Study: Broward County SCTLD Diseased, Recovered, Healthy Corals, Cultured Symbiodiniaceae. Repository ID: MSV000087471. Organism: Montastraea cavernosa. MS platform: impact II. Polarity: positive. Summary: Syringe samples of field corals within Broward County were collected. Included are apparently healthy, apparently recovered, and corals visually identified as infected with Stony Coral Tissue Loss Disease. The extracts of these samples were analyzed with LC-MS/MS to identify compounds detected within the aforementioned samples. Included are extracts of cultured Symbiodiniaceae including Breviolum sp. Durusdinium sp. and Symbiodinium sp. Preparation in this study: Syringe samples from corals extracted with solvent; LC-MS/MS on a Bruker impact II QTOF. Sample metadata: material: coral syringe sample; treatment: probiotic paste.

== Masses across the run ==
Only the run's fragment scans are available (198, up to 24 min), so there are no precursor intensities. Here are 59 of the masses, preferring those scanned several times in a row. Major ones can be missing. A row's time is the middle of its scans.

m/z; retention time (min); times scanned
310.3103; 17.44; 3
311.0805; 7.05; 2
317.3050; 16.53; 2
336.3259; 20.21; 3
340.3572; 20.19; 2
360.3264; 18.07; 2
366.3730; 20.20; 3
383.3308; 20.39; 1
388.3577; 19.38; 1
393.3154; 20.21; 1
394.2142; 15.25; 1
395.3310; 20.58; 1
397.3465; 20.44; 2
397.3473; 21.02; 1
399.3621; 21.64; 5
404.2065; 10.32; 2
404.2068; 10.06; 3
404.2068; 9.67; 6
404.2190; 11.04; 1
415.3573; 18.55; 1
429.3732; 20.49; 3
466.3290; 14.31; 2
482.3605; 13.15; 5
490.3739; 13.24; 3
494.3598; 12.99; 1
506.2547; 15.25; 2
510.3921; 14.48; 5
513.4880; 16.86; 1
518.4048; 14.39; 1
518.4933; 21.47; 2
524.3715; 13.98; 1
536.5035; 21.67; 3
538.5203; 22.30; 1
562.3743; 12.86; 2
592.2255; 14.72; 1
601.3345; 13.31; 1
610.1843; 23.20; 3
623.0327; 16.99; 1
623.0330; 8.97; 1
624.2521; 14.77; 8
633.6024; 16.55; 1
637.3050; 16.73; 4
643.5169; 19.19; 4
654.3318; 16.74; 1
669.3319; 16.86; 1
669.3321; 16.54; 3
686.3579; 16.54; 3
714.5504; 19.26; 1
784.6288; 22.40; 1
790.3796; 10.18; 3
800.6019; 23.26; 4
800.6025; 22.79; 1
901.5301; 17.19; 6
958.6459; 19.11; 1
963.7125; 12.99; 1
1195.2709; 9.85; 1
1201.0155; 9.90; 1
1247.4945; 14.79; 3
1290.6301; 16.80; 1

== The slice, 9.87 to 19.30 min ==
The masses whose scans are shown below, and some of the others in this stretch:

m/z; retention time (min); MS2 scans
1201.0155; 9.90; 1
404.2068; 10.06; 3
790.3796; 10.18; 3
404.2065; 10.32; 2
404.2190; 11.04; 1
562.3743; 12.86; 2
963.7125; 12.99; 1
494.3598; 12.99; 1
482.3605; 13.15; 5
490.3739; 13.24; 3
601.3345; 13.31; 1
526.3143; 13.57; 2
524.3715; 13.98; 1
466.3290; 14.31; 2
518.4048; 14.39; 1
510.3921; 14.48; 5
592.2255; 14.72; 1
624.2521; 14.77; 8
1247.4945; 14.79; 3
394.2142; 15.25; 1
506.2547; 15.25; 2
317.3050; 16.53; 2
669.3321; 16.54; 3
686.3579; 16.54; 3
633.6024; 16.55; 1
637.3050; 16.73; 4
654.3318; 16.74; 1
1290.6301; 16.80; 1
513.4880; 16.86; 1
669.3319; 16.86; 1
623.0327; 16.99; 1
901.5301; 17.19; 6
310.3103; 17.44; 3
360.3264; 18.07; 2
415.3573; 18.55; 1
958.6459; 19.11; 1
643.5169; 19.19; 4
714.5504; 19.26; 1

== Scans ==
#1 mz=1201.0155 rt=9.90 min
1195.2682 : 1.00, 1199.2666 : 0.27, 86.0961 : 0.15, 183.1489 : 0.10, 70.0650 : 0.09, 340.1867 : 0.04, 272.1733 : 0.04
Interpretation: Low-mass fragments fit 86.0961 C5H12N+, 70.0650 C4H8N+. Often a marker: 86.0961 (leucine or isoleucine immonium); isomers are possible.

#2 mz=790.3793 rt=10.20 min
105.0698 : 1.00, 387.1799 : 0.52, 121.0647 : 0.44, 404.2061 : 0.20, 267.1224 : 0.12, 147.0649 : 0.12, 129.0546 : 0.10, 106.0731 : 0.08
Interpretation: Ion C44H56NO12+, likely [2M+NH4]+ of C22H26O6; structure open. This ion alone may not settle the call.
Fragment ions: 404.2061: C22H30NO6+; 387.1799: C22H27O6+; 267.1224: C14H19O5+; 147.0649: C6H11O4+; 129.0546: C6H9O3+; 121.0647: C8H9O+; 105.0698: C8H9+

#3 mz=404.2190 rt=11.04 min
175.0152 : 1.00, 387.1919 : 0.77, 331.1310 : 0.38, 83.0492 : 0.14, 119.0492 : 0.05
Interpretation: Ion formula probably C21H30N3O5+. This ion alone may not settle the call.

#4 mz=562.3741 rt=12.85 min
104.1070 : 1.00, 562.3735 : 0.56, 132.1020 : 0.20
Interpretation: Tentatively LDGCC 22:6, CCC=CCC=CCC=CCC=CCC=CCC=CCCC(=O)OCC(O)COC(OCC[N+](C)(C)C)C(=O)[O-] or a related isomer (C32H51NO7, [M+H]+). Class: Glycerolipids.
Fragment ions: 562.3735: precursor; 132.1020: C6H14NO2+; 104.1070: C5H14NO+

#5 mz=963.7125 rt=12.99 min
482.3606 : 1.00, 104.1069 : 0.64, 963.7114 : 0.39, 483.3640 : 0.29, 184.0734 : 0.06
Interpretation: Ion formula probably C48H105N2O12P2+. Class: Glycerophospholipids.
Fragment ions: 963.7114: precursor; 184.0734: C5H15NO4P+; 104.1069: C5H14NO+

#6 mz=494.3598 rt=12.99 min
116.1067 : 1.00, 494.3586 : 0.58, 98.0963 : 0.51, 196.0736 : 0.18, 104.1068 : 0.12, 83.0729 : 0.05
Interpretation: Ion formula probably C25H53NO6P+. Class: Glycerophospholipids.
Fragment ions: 494.3586: precursor; 116.1067: C6H14NO+; 104.1068: C5H14NO+; 98.0963: C6H12N+

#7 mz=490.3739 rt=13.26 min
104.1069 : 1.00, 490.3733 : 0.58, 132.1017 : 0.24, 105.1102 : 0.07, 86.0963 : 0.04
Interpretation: Likely LDGCC 16:0, CCCCCCCCCCCCCCCC(=O)OCC(O)COC(OCC[N+](C)(C)C)C(=O)[O-] or a close isomer (C26H51NO7, [M+H]+).
Fragment ions: 490.3733: precursor; 132.1017: C6H14NO2+; 104.1069: C5H14NO+; 86.0963: C5H12N+

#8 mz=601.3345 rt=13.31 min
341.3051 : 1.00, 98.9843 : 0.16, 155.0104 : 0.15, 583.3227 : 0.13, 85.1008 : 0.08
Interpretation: Probably LPI 18:0, C27H53O12P, as [M+H]+.
Fragment ions: 583.3227: C27H52O11P+ (H2O lost); 341.3051: C21H41O3+; 155.0104: C3H8O5P+; 98.9843: H4O4P+; 85.1008: C6H13+

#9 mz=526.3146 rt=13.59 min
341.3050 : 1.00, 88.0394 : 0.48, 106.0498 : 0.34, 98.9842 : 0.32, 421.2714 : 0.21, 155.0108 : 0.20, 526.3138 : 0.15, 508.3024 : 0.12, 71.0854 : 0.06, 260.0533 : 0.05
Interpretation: A weak lead: LPS 18:0, C24H48NO9P, [M+H]+.
Fragment ions: 526.3138: precursor; 508.3024: C24H47NO8P+ (H2O lost); 421.2714: C21H42O6P+ (C3H7NO3 lost); 341.3050: C21H41O3+ (C3H8NO6P lost); 155.0108: C3H8O5P+; 106.0498: C3H8NO3+; 98.9842: H4O4P+; 88.0394: C3H6NO2+; 71.0854: C5H11+

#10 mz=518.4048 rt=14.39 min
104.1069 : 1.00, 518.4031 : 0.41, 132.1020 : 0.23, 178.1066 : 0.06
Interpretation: Ion formula probably C28H56NO7+.
Fragment ions: 518.4031: precursor; 178.1066: C7H16NO4+; 132.1020: C6H14NO2+; 104.1069: C5H14NO+
Ranked candidates for C28H55NO7 [M+H]+: 0.33 LDGCC 18:0, CCCCCCCCCCCCCCCCCC(=O)OCC(O)COC(OCC[N+](C)(C)C)C(=O)[O-]; 0.67 something else

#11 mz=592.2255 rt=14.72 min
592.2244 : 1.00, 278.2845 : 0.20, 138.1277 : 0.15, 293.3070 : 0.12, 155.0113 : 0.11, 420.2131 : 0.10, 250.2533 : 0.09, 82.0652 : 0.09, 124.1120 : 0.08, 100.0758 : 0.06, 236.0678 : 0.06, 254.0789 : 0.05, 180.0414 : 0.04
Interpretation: Low-mass fragments fit 138.1277 C9H16N+, 124.1120 C8H14N+, 82.0652 C5H8N+.

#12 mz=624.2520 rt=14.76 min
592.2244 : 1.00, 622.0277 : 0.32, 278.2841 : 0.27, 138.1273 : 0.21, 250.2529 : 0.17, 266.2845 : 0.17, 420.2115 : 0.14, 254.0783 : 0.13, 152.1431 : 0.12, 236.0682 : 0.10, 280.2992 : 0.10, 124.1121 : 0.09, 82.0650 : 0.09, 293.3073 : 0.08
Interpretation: Mass differences fit CH4O to 592.2244. Low-mass fragments fit 152.1431 C10H18N+, 138.1273 C9H16N+, 124.1121 C8H14N+, 82.0650 C5H8N+.

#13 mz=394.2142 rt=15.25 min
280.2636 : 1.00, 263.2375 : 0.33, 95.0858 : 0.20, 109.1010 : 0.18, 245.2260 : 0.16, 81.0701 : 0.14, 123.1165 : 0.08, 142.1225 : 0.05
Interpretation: Low-mass fragments fit 123.1165 C9H15+, 109.1010 C8H13+, 95.0858 C7H11+, 81.0701 C6H9+.

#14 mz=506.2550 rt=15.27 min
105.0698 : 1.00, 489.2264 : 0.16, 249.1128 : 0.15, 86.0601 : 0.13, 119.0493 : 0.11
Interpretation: Ion C30H36NO6+, likely [M+NH4]+ of C30H32O6; structure open.
Fragment ions: 489.2264: C30H33O6+ (NH3 lost); 249.1128: C14H17O4+; 119.0493: C8H7O+; 105.0698: C8H9+
Ranked candidates for C30H32O6 [M+NH4]+: 0.11 Cc1ccc(C2OCC(C3OC(c4ccc(C)cc4)OC4COC(c5ccc(C)cc5)OC43)O2)cc1; 0.89 something else

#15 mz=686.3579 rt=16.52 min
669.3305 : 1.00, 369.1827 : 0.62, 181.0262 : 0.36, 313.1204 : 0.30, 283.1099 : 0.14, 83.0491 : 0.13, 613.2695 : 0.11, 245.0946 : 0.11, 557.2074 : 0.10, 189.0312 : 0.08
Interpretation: Ion C34H58NO9P2+, likely [M+NH4]+ of C34H54O9P2; structure open.
Fragment ions: 669.3305: C34H55O9P2+ (NH3 lost); 613.2695: C30H47O9P2+ (C4H11N lost); 557.2074: C26H39O9P2+ (C8H19N lost); 189.0312: C7H10O4P+; 181.0262: C5H10O5P+; 83.0491: C5H7O+

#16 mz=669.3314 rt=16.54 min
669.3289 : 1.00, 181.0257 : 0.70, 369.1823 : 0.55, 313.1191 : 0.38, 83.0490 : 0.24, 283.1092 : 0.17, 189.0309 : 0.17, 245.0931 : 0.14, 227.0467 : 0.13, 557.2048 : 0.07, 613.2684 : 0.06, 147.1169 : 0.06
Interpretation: Appears at about the same time as scan 15, and together they fit one molecule, C34H54O9P2, as [M+NH4]+ there and [M+H]+ here. So this ion is probably C34H55O9P2+.
Fragment ions: 669.3289: precursor; 613.2684: C30H47O9P2+ (C4H8 lost); 557.2048: C26H39O9P2+ (C8H16 lost); 369.1823: C19H30O5P+; 245.0931: C11H18O4P+; 189.0309: C7H10O4P+; 181.0257: C5H10O5P+; 147.1169: C11H15+; 83.0490: C5H7O+
Ranked candidates for C34H54O9P2 [M+H]+: 0.15 COP(=O)(OCC1(CO)COP(=O)(Oc2ccc(C(C)(C)C)cc2C(C)(C)C)OC1)Oc1ccc(C(C)(C)C)cc1C(C)(C)C (in silico); 0.85 something else

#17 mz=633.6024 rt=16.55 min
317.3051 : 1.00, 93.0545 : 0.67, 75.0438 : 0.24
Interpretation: Probably MG O-16:0, C19H40O3, as [2M+H]+. This ion alone may not settle the call.
Fragment ions: 317.3051: C19H41O3+; 93.0545: C3H9O3+; 75.0438: C3H7O2+

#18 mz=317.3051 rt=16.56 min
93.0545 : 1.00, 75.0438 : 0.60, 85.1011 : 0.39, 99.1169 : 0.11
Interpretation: Comes out with scan 17, and together they fit one molecule, C19H40O3, as [2M+H]+ there and [M+H]+ here. [M+H]+ of MG O-16:0, C19H40O3.
Fragment ions: 99.1169: C7H15+; 93.0545: C3H9O3+; 85.1011: C6H13+; 75.0438: C3H7O2+

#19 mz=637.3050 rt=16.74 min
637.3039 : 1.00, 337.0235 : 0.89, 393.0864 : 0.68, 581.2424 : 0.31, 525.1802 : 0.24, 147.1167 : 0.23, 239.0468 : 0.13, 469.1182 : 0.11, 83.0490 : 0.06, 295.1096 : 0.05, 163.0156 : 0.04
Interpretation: Ion formula probably C33H51O8P2+.
Fragment ions: 637.3039: precursor; 581.2424: C29H43O8P2+ (C4H8 lost); 525.1802: C25H35O8P2+ (C8H16 lost); 469.1182: C21H27O8P2+ (C12H24 lost); 393.0864: C15H23O8P2+; 163.0156: C5H8O4P+; 147.1167: C11H15+; 83.0490: C5H7O+

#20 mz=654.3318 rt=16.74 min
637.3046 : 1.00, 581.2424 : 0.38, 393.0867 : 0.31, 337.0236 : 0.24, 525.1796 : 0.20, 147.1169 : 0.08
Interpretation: [M+NH4]+ of C33H50O8P2; best candidate, uncertain: CC(C)(C)c1ccc(OP2(=O)OCC3(CO2)COP(=O)(Oc2ccc(C(C)(C)C)cc2C(C)(C)C)OC3)c(C(C)(C)C)c1.
Fragment ions: 637.3046: C33H51O8P2+ (NH3 lost); 581.2424: C29H43O8P2+ (C4H11N lost); 525.1796: C25H35O8P2+ (C8H19N lost); 393.0867: C15H23O8P2+; 147.1169: C11H15+
Ranked candidates for C33H50O8P2 [M+NH4]+: 0.62 CC(C)(C)c1ccc(OP2(=O)OCC3(CO2)COP(=O)(Oc2ccc(C(C)(C)C)cc2C(C)(C)C)OC3)c(C(C)(C)C)c1; 0.38 something else

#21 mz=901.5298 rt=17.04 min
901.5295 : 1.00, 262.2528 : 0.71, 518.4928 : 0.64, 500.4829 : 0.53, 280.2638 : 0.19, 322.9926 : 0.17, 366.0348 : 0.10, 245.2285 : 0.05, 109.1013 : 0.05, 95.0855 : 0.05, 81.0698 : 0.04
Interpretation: Low-mass fragments fit 109.1013 C8H13+, 95.0855 C7H11+, 81.0698 C6H9+.

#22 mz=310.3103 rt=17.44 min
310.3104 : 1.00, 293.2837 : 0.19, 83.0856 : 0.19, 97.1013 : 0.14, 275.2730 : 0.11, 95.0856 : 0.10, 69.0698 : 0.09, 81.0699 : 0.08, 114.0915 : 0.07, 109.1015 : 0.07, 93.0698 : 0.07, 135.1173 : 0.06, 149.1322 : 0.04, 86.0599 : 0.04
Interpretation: A weak lead: FA 20:1 amide, C20H39NO, [M+H]+.
Fragment ions: 310.3104: precursor; 293.2837: C20H37O+ (NH3 lost); 275.2730: C20H35+ (H2O + NH3 lost); 149.1322: C11H17+; 135.1173: C10H15+; 114.0915: C6H12NO+ (C14H28 lost); 109.1015: C8H13+; 97.1013: C7H13+; 95.0856: C7H11+; 93.0698: C7H9+; 86.0599: C4H8NO+; 83.0856: C6H11+; 81.0699: C6H9+; 69.0698: C5H9+

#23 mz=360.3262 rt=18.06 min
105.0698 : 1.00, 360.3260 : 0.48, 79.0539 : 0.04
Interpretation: Ion formula probably C22H43NNaO+. This ion alone may not settle the call.
Fragment ions: 360.3260: precursor; 105.0698: C8H9+; 79.0539: C6H7+

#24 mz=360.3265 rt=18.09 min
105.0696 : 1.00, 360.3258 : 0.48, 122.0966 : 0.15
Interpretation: Tentatively C16 0 N-Acyl 2-phenylethylamine, CCCCCCCCCCCCCCCC(=O)NCCc1ccccc1 or a related isomer (C24H41NO, [M+H]+).
Fragment ions: 360.3258: precursor; 122.0966: C8H12N+; 105.0696: C8H9+
Ranked candidates for C24H41NO [M+H]+: 0.22 C16 0 N-Acyl 2-phenylethylamine, CCCCCCCCCCCCCCCC(=O)NCCc1ccccc1; 0.78 something else

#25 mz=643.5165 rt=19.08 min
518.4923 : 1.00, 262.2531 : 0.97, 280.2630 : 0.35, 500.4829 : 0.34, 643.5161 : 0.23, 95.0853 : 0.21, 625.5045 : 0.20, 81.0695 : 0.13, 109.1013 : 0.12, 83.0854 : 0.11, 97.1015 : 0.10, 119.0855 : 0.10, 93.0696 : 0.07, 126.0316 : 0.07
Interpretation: Tentatively CCCCCCCCCC=CCCC=CC(O)C(COP(=O)(O)CCN)NC(=O)CCCCCCCCCCCCCCC or a related isomer (C36H71N2O5P, [M+H]+).
Fragment ions: 643.5161: precursor; 625.5045: C36H70N2O4P+ (H2O lost); 518.4923: C34H64NO2+ (C2H8NO3P lost); 500.4829: C34H62NO+; 280.2630: C18H34NO+; 262.2531: C18H32N+; 126.0316: C2H9NO3P+; 119.0855: C9H11+; 109.1013: C8H13+; 97.1015: C7H13+; 95.0853: C7H11+; 93.0696: C7H9+; 83.0854: C6H11+; 81.0695: C6H9+

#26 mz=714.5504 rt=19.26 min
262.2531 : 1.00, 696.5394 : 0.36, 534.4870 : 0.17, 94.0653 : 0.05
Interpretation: Probably HexCer 34:2;O3, C40H75NO9, as [M+H]+.
Fragment ions: 696.5394: C40H74NO8+ (H2O lost); 534.4870: C34H64NO3+ (C6H12O6 lost); 262.2531: C18H32N+; 94.0653: C6H8N+

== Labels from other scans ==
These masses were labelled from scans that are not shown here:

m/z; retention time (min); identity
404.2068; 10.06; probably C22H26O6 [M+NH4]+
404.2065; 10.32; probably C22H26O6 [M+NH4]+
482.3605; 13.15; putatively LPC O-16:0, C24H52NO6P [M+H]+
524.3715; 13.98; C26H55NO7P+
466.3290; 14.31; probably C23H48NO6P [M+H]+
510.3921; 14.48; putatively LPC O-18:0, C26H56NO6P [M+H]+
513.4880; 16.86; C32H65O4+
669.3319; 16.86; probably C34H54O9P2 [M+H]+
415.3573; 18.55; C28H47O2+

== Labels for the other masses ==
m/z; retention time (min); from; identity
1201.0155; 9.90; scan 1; unknown
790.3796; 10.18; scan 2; probably C22H26O6 [2M+NH4]+
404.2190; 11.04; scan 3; tentatively C21H30N3O5+
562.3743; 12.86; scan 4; tentatively LDGCC 22:6 or an isomer, C32H51NO7 [M+H]+
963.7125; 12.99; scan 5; tentatively C48H105N2O12P2+
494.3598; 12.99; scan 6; tentatively C25H53NO6P+
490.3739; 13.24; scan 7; likely LDGCC 16:0 or an isomer, C26H51NO7 [M+H]+
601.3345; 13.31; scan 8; likely LPI 18:0, C27H53O12P [M+H]+
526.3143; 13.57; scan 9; tentatively LPS 18:0, C24H48NO9P [M+H]+
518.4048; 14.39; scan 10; tentatively C28H56NO7+
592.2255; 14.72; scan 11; unknown
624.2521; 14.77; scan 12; unknown
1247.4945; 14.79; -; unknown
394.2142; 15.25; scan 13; unknown
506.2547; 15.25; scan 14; probably C30H32O6 [M+NH4]+
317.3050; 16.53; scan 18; MG O-16:0, C19H40O3 [M+H]+
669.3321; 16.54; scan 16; probably C34H54O9P2 [M+H]+
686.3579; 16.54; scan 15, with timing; probably [M+NH4]+ of the molecule that gives 669.3321 (C34H54O9P2)
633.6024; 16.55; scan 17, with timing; probably [2M+H]+ of the molecule that gives 317.3050 (MG O-16:0)
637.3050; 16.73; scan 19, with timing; probably [M+H]+ of the molecule that gives 654.3318 (C33H50O8P2), usually a lab contaminant
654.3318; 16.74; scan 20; tentatively CC(C)(C)c1ccc(OP2(=O)OCC3(CO2)COP(=O)(Oc2ccc(C(C)(C)C)cc2C(C)(C)C)OC3)c(C(C)(C)C)c1, C33H50O8P2 [M+NH4]+, usually a lab contaminant
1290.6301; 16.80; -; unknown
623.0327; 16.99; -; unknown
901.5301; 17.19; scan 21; unknown
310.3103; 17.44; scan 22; tentatively FA 20:1 amide, C20H39NO [M+H]+
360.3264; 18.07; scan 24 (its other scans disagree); tentatively C16 0 N-Acyl 2-phenylethylamine or an isomer, C24H41NO [M+H]+
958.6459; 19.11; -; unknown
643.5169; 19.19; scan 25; tentatively CCCCCCCCCC=CCCC=CC(O)C(COP(=O)(O)CCN)NC(=O)CCCCCCCCCCCCCCC or an isomer, C36H71N2O5P [M+H]+
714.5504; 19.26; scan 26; likely HexCer 34:2;O3, C40H75NO9 [M+H]+

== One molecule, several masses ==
- At 16.53 min, 2 masses probably come from one molecule, MG O-16:0 (C19H40O3): 317.3050 [M+H]+ and 633.6024 [2M+H]+.
- At 16.54 min, 2 masses probably come from one molecule, C34H54O9P2: 669.3321 [M+H]+ and 686.3579 [M+NH4]+.
- At 16.74 min, 2 masses probably come from one molecule, tentatively CC(C)(C)c1ccc(OP2(=O)OCC3(CO2)COP(=O)(Oc2ccc(C(C)(C)C)cc2C(C)(C)C)OC3)c(C(C)(C)C)c1 (C33H50O8P2), usually a lab contaminant: 654.3318 [M+NH4]+ and 637.3050 [M+H]+.